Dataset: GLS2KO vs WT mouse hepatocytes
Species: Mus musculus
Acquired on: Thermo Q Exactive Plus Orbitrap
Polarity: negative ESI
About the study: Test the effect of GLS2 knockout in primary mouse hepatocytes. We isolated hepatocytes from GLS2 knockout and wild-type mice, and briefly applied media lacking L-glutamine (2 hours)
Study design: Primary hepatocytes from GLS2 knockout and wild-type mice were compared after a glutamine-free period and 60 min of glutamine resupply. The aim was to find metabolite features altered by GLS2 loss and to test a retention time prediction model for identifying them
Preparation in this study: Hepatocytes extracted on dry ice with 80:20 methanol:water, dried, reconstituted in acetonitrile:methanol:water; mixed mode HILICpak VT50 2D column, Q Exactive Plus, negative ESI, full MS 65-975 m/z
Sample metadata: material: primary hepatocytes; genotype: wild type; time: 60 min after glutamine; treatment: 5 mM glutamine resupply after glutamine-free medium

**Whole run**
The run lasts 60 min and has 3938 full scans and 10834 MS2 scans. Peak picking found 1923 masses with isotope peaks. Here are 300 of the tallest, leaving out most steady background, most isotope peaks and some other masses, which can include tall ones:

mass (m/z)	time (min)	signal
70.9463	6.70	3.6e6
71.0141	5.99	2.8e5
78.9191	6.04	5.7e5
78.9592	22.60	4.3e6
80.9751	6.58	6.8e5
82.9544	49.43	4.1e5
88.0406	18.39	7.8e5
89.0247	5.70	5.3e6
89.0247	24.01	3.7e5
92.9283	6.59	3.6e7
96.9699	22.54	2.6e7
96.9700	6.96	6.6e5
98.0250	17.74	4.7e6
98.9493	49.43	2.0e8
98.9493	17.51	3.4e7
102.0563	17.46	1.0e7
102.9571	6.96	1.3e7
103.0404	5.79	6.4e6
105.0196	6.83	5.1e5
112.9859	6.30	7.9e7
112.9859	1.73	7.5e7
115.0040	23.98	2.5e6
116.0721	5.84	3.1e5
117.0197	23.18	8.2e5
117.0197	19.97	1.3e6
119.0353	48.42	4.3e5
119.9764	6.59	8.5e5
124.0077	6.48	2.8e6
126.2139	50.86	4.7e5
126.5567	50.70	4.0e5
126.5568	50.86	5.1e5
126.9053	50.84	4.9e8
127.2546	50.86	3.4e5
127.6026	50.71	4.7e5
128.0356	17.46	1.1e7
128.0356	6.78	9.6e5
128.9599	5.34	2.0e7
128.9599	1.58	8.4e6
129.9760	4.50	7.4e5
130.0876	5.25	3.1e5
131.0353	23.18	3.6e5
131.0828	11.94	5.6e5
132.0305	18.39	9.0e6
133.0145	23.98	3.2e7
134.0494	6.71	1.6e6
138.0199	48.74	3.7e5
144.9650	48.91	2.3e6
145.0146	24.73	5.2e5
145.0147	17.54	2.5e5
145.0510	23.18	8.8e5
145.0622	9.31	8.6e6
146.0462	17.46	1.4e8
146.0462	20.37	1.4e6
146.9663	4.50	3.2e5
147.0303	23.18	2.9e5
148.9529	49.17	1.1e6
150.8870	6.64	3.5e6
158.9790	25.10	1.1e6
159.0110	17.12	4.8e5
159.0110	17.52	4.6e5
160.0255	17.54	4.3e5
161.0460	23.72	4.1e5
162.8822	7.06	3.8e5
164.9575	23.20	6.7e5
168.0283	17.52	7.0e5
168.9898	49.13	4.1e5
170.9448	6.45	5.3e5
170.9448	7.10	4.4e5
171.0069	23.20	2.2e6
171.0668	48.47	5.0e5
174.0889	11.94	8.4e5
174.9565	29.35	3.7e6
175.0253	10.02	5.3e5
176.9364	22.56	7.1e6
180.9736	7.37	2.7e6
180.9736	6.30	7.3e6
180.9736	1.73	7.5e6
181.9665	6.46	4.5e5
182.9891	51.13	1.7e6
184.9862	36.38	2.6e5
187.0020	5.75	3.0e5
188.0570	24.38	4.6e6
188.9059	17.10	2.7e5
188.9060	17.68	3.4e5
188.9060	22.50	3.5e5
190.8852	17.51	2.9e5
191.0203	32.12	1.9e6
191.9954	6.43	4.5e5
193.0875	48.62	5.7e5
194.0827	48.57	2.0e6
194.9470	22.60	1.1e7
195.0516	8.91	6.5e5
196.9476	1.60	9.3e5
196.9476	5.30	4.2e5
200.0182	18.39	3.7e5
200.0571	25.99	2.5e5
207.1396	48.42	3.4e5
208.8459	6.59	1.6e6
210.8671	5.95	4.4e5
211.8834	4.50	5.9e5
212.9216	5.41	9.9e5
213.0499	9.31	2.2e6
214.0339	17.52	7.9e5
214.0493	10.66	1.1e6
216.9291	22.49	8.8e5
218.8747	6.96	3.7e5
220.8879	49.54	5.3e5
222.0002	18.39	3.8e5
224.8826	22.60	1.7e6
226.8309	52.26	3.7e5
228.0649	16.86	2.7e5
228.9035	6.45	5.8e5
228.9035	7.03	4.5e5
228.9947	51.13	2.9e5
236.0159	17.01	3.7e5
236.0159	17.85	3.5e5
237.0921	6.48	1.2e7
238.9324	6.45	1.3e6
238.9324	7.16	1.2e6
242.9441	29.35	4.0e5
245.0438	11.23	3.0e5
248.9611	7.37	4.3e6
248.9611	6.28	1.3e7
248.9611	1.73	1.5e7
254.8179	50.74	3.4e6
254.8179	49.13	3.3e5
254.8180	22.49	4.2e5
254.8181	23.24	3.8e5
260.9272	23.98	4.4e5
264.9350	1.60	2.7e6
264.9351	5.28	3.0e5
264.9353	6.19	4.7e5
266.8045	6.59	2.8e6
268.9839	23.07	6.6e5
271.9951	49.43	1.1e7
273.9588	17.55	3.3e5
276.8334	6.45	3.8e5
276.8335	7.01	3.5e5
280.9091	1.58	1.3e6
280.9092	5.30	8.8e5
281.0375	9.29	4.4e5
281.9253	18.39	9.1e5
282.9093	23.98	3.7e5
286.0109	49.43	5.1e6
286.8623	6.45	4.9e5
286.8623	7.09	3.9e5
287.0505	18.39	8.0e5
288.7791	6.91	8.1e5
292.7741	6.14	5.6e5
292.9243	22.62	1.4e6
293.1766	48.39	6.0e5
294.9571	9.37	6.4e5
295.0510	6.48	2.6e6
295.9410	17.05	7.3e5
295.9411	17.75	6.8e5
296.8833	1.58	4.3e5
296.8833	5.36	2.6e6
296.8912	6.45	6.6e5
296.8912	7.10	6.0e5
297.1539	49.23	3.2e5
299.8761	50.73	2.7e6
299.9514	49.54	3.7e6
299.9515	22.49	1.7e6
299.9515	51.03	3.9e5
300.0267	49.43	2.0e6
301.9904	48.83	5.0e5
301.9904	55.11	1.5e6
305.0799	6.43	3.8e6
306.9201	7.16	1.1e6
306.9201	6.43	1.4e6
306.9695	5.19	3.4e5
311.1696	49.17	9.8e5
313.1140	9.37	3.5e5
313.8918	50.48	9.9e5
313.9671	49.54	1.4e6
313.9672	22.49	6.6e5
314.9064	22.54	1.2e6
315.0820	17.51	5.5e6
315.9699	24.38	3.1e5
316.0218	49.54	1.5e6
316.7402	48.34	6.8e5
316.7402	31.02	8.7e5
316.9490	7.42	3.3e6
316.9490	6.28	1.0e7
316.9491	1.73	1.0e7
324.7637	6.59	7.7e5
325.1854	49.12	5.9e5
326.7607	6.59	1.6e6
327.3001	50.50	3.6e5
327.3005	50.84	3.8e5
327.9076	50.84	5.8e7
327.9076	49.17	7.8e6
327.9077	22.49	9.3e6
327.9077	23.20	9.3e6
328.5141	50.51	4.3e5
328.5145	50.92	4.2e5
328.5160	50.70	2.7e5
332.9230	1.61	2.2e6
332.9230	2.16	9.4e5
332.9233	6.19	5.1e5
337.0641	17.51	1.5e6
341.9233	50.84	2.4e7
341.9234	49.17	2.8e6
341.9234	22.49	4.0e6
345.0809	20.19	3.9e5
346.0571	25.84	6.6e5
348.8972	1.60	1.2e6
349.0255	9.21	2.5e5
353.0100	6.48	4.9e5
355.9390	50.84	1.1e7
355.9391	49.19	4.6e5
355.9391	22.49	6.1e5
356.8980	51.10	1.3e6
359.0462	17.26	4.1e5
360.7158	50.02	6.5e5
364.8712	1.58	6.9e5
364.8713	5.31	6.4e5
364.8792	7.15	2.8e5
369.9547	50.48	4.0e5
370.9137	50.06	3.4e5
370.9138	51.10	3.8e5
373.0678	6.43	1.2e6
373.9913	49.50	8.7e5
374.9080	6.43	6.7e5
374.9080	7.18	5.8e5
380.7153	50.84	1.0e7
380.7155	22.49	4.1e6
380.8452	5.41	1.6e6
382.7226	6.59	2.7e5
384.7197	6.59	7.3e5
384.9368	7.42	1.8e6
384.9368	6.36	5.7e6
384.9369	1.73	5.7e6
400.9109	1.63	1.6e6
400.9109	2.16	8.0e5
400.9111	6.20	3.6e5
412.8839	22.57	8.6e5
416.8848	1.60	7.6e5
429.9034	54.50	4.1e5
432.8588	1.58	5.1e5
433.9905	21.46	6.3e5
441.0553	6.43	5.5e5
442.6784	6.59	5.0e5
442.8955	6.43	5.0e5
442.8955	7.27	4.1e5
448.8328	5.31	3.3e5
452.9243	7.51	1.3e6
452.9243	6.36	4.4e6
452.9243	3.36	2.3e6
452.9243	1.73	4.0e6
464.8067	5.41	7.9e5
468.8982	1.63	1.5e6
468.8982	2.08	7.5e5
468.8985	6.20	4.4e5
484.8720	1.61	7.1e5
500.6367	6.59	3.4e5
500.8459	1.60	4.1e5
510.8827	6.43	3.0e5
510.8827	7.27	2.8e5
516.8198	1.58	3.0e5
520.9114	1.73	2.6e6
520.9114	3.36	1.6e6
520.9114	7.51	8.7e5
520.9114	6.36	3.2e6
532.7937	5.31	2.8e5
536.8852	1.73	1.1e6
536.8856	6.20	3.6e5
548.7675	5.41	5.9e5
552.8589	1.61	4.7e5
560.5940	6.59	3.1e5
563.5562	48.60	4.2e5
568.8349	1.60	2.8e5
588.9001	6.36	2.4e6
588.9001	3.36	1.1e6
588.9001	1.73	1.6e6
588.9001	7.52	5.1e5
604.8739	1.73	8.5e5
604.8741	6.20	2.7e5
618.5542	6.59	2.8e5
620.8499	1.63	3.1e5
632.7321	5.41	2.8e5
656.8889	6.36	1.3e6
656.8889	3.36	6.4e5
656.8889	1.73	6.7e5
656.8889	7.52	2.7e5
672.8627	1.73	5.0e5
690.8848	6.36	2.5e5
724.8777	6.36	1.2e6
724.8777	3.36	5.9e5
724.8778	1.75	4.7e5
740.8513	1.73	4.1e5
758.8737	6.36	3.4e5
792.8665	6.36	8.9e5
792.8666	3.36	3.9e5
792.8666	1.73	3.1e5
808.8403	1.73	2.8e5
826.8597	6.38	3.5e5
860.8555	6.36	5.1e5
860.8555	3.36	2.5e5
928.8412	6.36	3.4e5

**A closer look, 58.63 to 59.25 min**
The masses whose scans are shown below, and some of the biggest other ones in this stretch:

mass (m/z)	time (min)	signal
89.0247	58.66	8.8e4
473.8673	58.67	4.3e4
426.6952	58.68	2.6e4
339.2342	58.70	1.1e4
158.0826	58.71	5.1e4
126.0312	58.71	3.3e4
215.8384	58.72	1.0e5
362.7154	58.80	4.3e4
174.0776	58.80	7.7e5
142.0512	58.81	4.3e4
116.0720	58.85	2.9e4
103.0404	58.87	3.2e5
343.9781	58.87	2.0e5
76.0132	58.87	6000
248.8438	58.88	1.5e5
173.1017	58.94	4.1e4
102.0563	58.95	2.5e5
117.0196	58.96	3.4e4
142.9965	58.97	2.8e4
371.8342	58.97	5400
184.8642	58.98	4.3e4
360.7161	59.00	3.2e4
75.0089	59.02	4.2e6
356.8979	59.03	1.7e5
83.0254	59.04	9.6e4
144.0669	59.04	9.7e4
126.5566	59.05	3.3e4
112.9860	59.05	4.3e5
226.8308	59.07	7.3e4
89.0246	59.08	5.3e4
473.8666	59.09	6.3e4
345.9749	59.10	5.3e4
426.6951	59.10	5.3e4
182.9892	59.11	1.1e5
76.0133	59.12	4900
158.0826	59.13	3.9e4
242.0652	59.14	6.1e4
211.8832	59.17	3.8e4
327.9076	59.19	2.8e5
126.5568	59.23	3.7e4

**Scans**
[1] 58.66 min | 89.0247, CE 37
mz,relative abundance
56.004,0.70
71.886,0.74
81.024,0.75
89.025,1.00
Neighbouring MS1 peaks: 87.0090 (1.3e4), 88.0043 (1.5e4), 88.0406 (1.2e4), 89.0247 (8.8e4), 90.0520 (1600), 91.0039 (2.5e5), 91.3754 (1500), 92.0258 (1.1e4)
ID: Composition C3H5O3-; not identified further. Much of the strong signal is not assigned to this ion.

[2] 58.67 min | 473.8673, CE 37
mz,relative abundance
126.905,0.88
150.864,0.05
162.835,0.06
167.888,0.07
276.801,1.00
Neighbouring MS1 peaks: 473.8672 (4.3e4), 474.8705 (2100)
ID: Likely inorganic or metal-containing ion. (p = 0.65)

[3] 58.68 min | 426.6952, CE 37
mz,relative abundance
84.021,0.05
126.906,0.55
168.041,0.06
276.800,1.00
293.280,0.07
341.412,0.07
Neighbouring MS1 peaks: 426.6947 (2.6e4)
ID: Likely inorganic or metal-containing ion. (p = 0.65)

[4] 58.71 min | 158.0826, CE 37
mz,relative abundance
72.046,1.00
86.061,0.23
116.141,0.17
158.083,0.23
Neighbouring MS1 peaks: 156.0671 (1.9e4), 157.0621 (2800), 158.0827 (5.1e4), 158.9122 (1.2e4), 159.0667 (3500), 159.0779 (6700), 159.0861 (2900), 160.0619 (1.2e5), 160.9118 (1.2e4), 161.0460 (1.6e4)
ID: C7H12NO3-; most likely C7H13NO3 as [M-H]-. No structure assigned. (p = 0.86).
Fragment ions: 72.046 C3H6NO- (loss of C4H6O2); 86.061 C4H8NO- (loss of C3H4O2); 158.083 C7H12NO3- (precursor)

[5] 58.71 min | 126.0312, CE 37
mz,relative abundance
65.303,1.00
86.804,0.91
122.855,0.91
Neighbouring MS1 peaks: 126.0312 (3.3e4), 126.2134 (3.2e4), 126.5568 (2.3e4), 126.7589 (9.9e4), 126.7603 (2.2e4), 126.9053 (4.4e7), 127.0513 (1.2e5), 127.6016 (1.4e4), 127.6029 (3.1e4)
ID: Tentative composition C4H4N3O2-. This ion alone may not settle the call. Much of the strong signal is not assigned to this ion. The spectrum may be mixed.

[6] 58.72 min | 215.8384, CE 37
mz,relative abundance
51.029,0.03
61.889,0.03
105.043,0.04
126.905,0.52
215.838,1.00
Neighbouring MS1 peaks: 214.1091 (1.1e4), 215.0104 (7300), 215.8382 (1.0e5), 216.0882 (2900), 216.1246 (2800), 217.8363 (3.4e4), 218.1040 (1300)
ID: Likely inorganic or metal-containing ion. (p = 0.65)

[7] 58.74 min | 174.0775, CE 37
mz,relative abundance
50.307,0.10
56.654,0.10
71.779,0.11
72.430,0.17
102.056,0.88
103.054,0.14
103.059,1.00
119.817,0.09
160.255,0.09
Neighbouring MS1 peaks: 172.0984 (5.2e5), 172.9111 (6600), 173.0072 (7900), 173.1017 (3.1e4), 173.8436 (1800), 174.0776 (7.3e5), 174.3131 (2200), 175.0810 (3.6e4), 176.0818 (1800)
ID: C7H12NO4-; most likely C7H13NO4 as [M-H]-. No structure assigned. Much of the strong signal is not assigned to this ion.

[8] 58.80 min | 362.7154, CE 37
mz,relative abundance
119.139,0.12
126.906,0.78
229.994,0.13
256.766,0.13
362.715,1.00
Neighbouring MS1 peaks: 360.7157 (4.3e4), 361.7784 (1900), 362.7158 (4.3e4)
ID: Likely inorganic or metal-containing ion. (p = 0.65)

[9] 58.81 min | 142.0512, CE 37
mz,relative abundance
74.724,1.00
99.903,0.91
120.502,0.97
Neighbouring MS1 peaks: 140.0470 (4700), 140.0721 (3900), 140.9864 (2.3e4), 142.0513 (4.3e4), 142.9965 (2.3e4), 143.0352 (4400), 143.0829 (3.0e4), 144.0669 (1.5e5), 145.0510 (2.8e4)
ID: Tentative composition C6H8NO3-. This ion alone may not settle the call. Much of the strong signal is not assigned to this ion.

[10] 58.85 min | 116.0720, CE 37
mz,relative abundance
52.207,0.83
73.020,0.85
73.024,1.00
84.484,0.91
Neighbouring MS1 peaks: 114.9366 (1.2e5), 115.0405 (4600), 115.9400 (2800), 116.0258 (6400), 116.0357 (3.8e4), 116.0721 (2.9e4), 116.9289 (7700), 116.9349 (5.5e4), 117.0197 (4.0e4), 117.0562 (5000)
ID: Composition C5H10NO2-; not identified further. This scan alone may not settle the call. Much of the strong signal is not assigned to this ion. The spectrum may be mixed.

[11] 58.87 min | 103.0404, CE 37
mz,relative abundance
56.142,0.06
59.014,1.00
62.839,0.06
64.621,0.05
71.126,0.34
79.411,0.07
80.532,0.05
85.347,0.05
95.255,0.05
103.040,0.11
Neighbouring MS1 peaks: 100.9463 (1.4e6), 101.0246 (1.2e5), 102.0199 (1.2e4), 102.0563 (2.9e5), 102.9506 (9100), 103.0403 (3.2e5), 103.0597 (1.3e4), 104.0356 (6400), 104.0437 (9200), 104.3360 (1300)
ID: Composition C4H7O3-; not identified further. This scan alone may not settle the call. (p = 0.98).
Fragment ions: 59.014 C2H3O2- (loss of C2H4O); 103.040 C4H7O3- (precursor)

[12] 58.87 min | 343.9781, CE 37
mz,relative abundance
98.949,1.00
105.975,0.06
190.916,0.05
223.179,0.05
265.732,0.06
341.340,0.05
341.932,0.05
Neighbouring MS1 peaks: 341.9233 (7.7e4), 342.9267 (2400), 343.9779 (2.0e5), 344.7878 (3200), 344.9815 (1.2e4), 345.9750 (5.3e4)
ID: Likely inorganic or metal-containing ion. (p = 0.65)

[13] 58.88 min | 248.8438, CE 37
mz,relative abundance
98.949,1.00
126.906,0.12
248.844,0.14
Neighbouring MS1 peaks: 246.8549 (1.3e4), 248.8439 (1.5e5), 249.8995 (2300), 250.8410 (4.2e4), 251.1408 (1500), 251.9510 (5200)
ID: Likely inorganic or metal-containing ion. (p = 0.65)

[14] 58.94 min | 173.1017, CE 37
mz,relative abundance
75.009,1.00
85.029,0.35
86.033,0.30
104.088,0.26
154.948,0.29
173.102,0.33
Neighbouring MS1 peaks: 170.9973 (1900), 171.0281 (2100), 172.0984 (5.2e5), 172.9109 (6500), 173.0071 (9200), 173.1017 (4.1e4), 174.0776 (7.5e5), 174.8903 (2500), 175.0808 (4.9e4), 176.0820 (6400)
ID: C8H14NO3-; most likely C8H15NO3 as [M-H]-. No structure assigned. What was isolated is the M+1 isotope of that ion. (p = 0.91)

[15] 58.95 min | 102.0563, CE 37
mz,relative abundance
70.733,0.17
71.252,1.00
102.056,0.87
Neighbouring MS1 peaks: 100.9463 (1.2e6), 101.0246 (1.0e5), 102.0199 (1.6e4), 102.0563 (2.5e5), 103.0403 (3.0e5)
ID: Composition C4H8NO2-; not identified further. This scan alone may not settle the call. Much of the strong signal is not assigned to this ion.

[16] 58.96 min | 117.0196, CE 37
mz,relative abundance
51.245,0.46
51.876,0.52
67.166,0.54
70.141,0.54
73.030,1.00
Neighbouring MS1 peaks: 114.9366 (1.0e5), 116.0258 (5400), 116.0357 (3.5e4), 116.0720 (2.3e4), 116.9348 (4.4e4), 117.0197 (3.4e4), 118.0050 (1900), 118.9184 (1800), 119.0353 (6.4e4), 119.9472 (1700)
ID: Composition C4H5O4-; not identified further. This scan alone may not settle the call. The spectrum may be mixed.

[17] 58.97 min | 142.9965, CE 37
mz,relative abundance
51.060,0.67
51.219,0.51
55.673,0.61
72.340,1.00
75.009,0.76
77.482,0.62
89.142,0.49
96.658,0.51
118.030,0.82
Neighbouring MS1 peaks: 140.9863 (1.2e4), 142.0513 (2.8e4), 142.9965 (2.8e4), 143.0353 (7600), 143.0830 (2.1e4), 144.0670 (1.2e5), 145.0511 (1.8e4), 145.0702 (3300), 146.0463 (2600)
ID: Tentative composition C3H4NaO5-. This ion alone may not settle the call. Much of the strong signal is not assigned to this ion. The spectrum may be mixed.

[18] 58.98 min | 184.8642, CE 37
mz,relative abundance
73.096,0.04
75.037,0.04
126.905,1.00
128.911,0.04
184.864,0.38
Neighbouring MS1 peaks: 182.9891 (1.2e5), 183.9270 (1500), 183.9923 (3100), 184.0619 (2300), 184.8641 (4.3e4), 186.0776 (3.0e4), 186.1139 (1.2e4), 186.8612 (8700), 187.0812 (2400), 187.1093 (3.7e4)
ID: Likely inorganic or metal-containing ion. (p = 0.65)

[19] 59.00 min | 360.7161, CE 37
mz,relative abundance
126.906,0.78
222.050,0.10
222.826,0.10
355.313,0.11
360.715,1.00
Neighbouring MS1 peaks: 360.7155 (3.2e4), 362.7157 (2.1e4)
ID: Likely inorganic or metal-containing ion. (p = 0.65)

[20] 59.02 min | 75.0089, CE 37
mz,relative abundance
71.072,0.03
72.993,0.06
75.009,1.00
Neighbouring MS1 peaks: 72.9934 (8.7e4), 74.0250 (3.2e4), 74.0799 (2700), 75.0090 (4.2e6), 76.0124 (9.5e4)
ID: Composition C2H3O3-; not identified further.

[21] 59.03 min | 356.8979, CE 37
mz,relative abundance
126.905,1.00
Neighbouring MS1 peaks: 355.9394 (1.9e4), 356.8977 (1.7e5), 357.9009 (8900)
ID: Likely inorganic or metal-containing ion. (p = 0.65)

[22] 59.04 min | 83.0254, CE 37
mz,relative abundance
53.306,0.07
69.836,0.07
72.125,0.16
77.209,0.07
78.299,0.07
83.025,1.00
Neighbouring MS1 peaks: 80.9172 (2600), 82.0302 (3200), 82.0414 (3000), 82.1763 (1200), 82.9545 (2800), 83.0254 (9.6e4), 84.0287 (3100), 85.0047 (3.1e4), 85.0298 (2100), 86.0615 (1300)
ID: Tentative composition C3H3N2O-. This scan alone may not settle the call.

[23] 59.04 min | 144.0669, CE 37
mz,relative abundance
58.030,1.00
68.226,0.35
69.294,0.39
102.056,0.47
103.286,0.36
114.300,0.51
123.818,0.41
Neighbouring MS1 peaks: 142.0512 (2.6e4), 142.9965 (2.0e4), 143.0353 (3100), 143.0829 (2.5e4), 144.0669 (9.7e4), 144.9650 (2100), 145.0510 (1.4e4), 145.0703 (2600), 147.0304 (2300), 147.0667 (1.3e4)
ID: [M-H]- of C6H11NO3; best candidate, uncertain: 4-acetamidobutanoate, CC(=O)NCCCC(=O)O. Much of the strong signal is not assigned to this ion.

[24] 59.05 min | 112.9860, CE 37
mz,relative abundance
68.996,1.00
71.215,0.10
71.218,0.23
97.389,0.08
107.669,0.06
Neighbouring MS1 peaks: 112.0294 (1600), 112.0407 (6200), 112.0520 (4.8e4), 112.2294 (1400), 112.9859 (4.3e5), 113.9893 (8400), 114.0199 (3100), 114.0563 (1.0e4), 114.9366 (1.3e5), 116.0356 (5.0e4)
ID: Composition C2F3O2-; not identified further. May be an in-source fragment. (p = 0.98).
Fragment ions: 68.996 CF3- (loss of CO2)

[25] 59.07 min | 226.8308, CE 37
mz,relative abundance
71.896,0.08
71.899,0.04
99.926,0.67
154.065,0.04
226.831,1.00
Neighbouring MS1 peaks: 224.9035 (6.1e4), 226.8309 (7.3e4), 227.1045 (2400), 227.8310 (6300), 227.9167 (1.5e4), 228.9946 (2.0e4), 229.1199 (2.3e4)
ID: Likely inorganic or metal-containing ion. (p = 0.65)

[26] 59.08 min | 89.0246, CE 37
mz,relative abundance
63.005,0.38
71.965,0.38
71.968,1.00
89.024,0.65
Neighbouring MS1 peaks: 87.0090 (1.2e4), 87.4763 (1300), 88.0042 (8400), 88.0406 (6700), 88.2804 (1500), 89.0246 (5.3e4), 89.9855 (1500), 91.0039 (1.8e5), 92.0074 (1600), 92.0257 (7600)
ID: Composition C3H5O3-; not identified further. Much of the strong signal is not assigned to this ion.

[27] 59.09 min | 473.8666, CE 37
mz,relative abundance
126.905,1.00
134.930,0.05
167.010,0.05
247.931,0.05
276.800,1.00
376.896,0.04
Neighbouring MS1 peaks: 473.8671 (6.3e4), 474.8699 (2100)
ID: Likely inorganic or metal-containing ion. (p = 0.65)

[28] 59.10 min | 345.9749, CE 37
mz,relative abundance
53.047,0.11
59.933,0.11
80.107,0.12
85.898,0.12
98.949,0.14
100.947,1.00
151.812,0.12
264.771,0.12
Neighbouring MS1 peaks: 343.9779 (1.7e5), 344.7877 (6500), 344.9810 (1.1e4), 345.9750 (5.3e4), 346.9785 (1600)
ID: Likely inorganic or metal-containing ion. (p = 0.65)

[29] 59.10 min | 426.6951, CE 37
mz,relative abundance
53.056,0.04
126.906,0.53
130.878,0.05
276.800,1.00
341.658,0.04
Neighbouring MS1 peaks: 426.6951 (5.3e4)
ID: Likely inorganic or metal-containing ion. (p = 0.65)

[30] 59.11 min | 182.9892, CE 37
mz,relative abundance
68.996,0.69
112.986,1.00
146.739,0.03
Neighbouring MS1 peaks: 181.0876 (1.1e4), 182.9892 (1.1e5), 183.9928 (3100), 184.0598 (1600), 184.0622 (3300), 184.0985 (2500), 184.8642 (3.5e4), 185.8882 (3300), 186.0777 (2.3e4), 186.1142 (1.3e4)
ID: Composition C3HF6O2-; not identified further. (p = 1.00).
Fragment ions: 68.996 CF3-; 112.986 C2F3O2- (loss of CHF3)

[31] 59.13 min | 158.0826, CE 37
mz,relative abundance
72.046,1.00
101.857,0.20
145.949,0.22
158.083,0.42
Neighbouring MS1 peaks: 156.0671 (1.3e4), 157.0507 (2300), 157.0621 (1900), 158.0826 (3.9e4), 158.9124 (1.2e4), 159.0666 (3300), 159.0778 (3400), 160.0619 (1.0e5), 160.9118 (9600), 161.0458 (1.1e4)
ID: C7H12NO3-; most likely C7H13NO3 as [M-H]-. No structure assigned. (p = 0.88).
Fragment ions: 72.046 C3H6NO- (loss of C4H6O2); 158.083 C7H12NO3- (precursor)

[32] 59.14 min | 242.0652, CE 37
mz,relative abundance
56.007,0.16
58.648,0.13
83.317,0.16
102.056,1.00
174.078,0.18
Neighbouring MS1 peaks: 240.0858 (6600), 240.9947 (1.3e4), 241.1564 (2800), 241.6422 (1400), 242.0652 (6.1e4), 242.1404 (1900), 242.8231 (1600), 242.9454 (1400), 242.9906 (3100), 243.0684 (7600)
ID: C8H13NNaO6-; most likely C7H13NO4 as [M-H+HCOONa]-. No structure assigned. (p = 0.91). Class: Carboxylic acids and derivatives. This ion alone may not settle the call.
Fragment ions: 102.056 C4H8NO2-; 174.078 C7H12NO4- (loss of CHNaO2)

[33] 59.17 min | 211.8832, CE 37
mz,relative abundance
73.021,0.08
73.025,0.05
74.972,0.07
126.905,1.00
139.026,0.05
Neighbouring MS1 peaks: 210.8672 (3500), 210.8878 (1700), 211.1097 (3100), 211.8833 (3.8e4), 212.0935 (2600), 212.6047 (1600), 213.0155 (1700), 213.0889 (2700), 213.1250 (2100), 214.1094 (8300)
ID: Likely inorganic or metal-containing ion. (p = 0.65)

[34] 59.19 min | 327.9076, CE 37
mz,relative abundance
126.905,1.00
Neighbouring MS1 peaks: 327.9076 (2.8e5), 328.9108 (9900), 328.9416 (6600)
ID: Likely inorganic or metal-containing ion. (p = 0.65)

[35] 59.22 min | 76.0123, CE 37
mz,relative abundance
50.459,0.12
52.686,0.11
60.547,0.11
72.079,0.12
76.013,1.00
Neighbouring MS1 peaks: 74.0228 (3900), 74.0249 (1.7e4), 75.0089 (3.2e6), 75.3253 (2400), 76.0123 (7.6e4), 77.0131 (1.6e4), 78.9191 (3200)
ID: Composition C2H3O3-; not identified further. What was isolated is the M+1 isotope of that ion.

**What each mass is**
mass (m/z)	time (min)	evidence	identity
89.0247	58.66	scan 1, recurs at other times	probably C3H5O3- (the spectrum may be mixed) (perhaps background, or a peak's tail)
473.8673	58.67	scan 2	probably an inorganic or metal-containing ion
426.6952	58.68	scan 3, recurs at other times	probably an inorganic or metal-containing ion (perhaps background, or a peak's tail)
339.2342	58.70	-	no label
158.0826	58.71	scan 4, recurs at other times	probably C7H13NO3 [M-H]- (perhaps background, or a peak's tail)
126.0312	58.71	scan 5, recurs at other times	tentatively C4H4N3O2- (the spectrum may be mixed) (perhaps background, or a peak's tail)
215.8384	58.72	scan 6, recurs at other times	probably an inorganic or metal-containing ion (perhaps background, or a peak's tail)
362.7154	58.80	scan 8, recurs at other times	probably an inorganic or metal-containing ion (perhaps background, or a peak's tail)
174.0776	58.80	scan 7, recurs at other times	probably C7H13NO4 [M-H]- (the spectrum may be mixed) (perhaps background, or a peak's tail)
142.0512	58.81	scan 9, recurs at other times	tentatively C6H8NO3- (the spectrum may be mixed) (perhaps background, or a peak's tail)
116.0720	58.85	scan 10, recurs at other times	probably C5H10NO2- (the spectrum may be mixed) (perhaps background, or a peak's tail)
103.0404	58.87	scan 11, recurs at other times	probably C4H7O3- (perhaps background, or a peak's tail)
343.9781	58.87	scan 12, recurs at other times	probably an inorganic or metal-containing ion (perhaps background, or a peak's tail)
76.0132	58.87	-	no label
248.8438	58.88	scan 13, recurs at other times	probably an inorganic or metal-containing ion (perhaps background, or a peak's tail)
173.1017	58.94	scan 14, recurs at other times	perhaps an isotope peak of C8H14NO3- (perhaps background, or a peak's tail)
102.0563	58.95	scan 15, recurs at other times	probably C4H8NO2- (the spectrum may be mixed) (perhaps background, or a peak's tail)
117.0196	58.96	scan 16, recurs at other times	probably C4H5O4- (the spectrum may be mixed) (perhaps background, or a peak's tail)
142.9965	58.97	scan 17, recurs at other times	tentatively C3H4NaO5- (the spectrum may be mixed) (perhaps background, or a peak's tail)
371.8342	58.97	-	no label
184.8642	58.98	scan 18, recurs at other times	probably an inorganic or metal-containing ion (perhaps background, or a peak's tail)
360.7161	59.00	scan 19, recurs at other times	probably an inorganic or metal-containing ion (perhaps background, or a peak's tail)
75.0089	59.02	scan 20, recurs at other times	probably C2H3O3- (perhaps background, or a peak's tail)
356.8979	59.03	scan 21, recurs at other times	probably an inorganic or metal-containing ion (perhaps background, or a peak's tail)
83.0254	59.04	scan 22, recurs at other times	tentatively C3H3N2O- (perhaps background, or a peak's tail)
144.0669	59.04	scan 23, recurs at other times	tentatively 4-acetamidobutanoate, C6H11NO3 [M-H]- (the spectrum may be mixed) (perhaps background, or a peak's tail)
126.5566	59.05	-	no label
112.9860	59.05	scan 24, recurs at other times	probably C2F3O2- (perhaps background, or a peak's tail)
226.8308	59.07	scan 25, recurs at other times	probably an inorganic or metal-containing ion (perhaps background, or a peak's tail)
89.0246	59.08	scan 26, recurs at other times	probably C3H5O3- (the spectrum may be mixed) (perhaps background, or a peak's tail)
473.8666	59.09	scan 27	probably an inorganic or metal-containing ion
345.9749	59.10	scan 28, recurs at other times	probably an inorganic or metal-containing ion (perhaps background, or a peak's tail)
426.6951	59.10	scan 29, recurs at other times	probably an inorganic or metal-containing ion (perhaps background, or a peak's tail)
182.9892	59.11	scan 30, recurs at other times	C3HF6O2- (perhaps background, or a peak's tail)
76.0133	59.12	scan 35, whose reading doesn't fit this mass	no label
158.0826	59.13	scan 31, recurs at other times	probably C7H13NO3 [M-H]- (perhaps background, or a peak's tail)
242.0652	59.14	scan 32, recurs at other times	probably C7H13NO4 [M-H+HCOONa]- (perhaps background, or a peak's tail)
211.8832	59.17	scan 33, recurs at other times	probably an inorganic or metal-containing ion (perhaps background, or a peak's tail)
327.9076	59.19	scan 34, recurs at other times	probably an inorganic or metal-containing ion (perhaps background, or a peak's tail)
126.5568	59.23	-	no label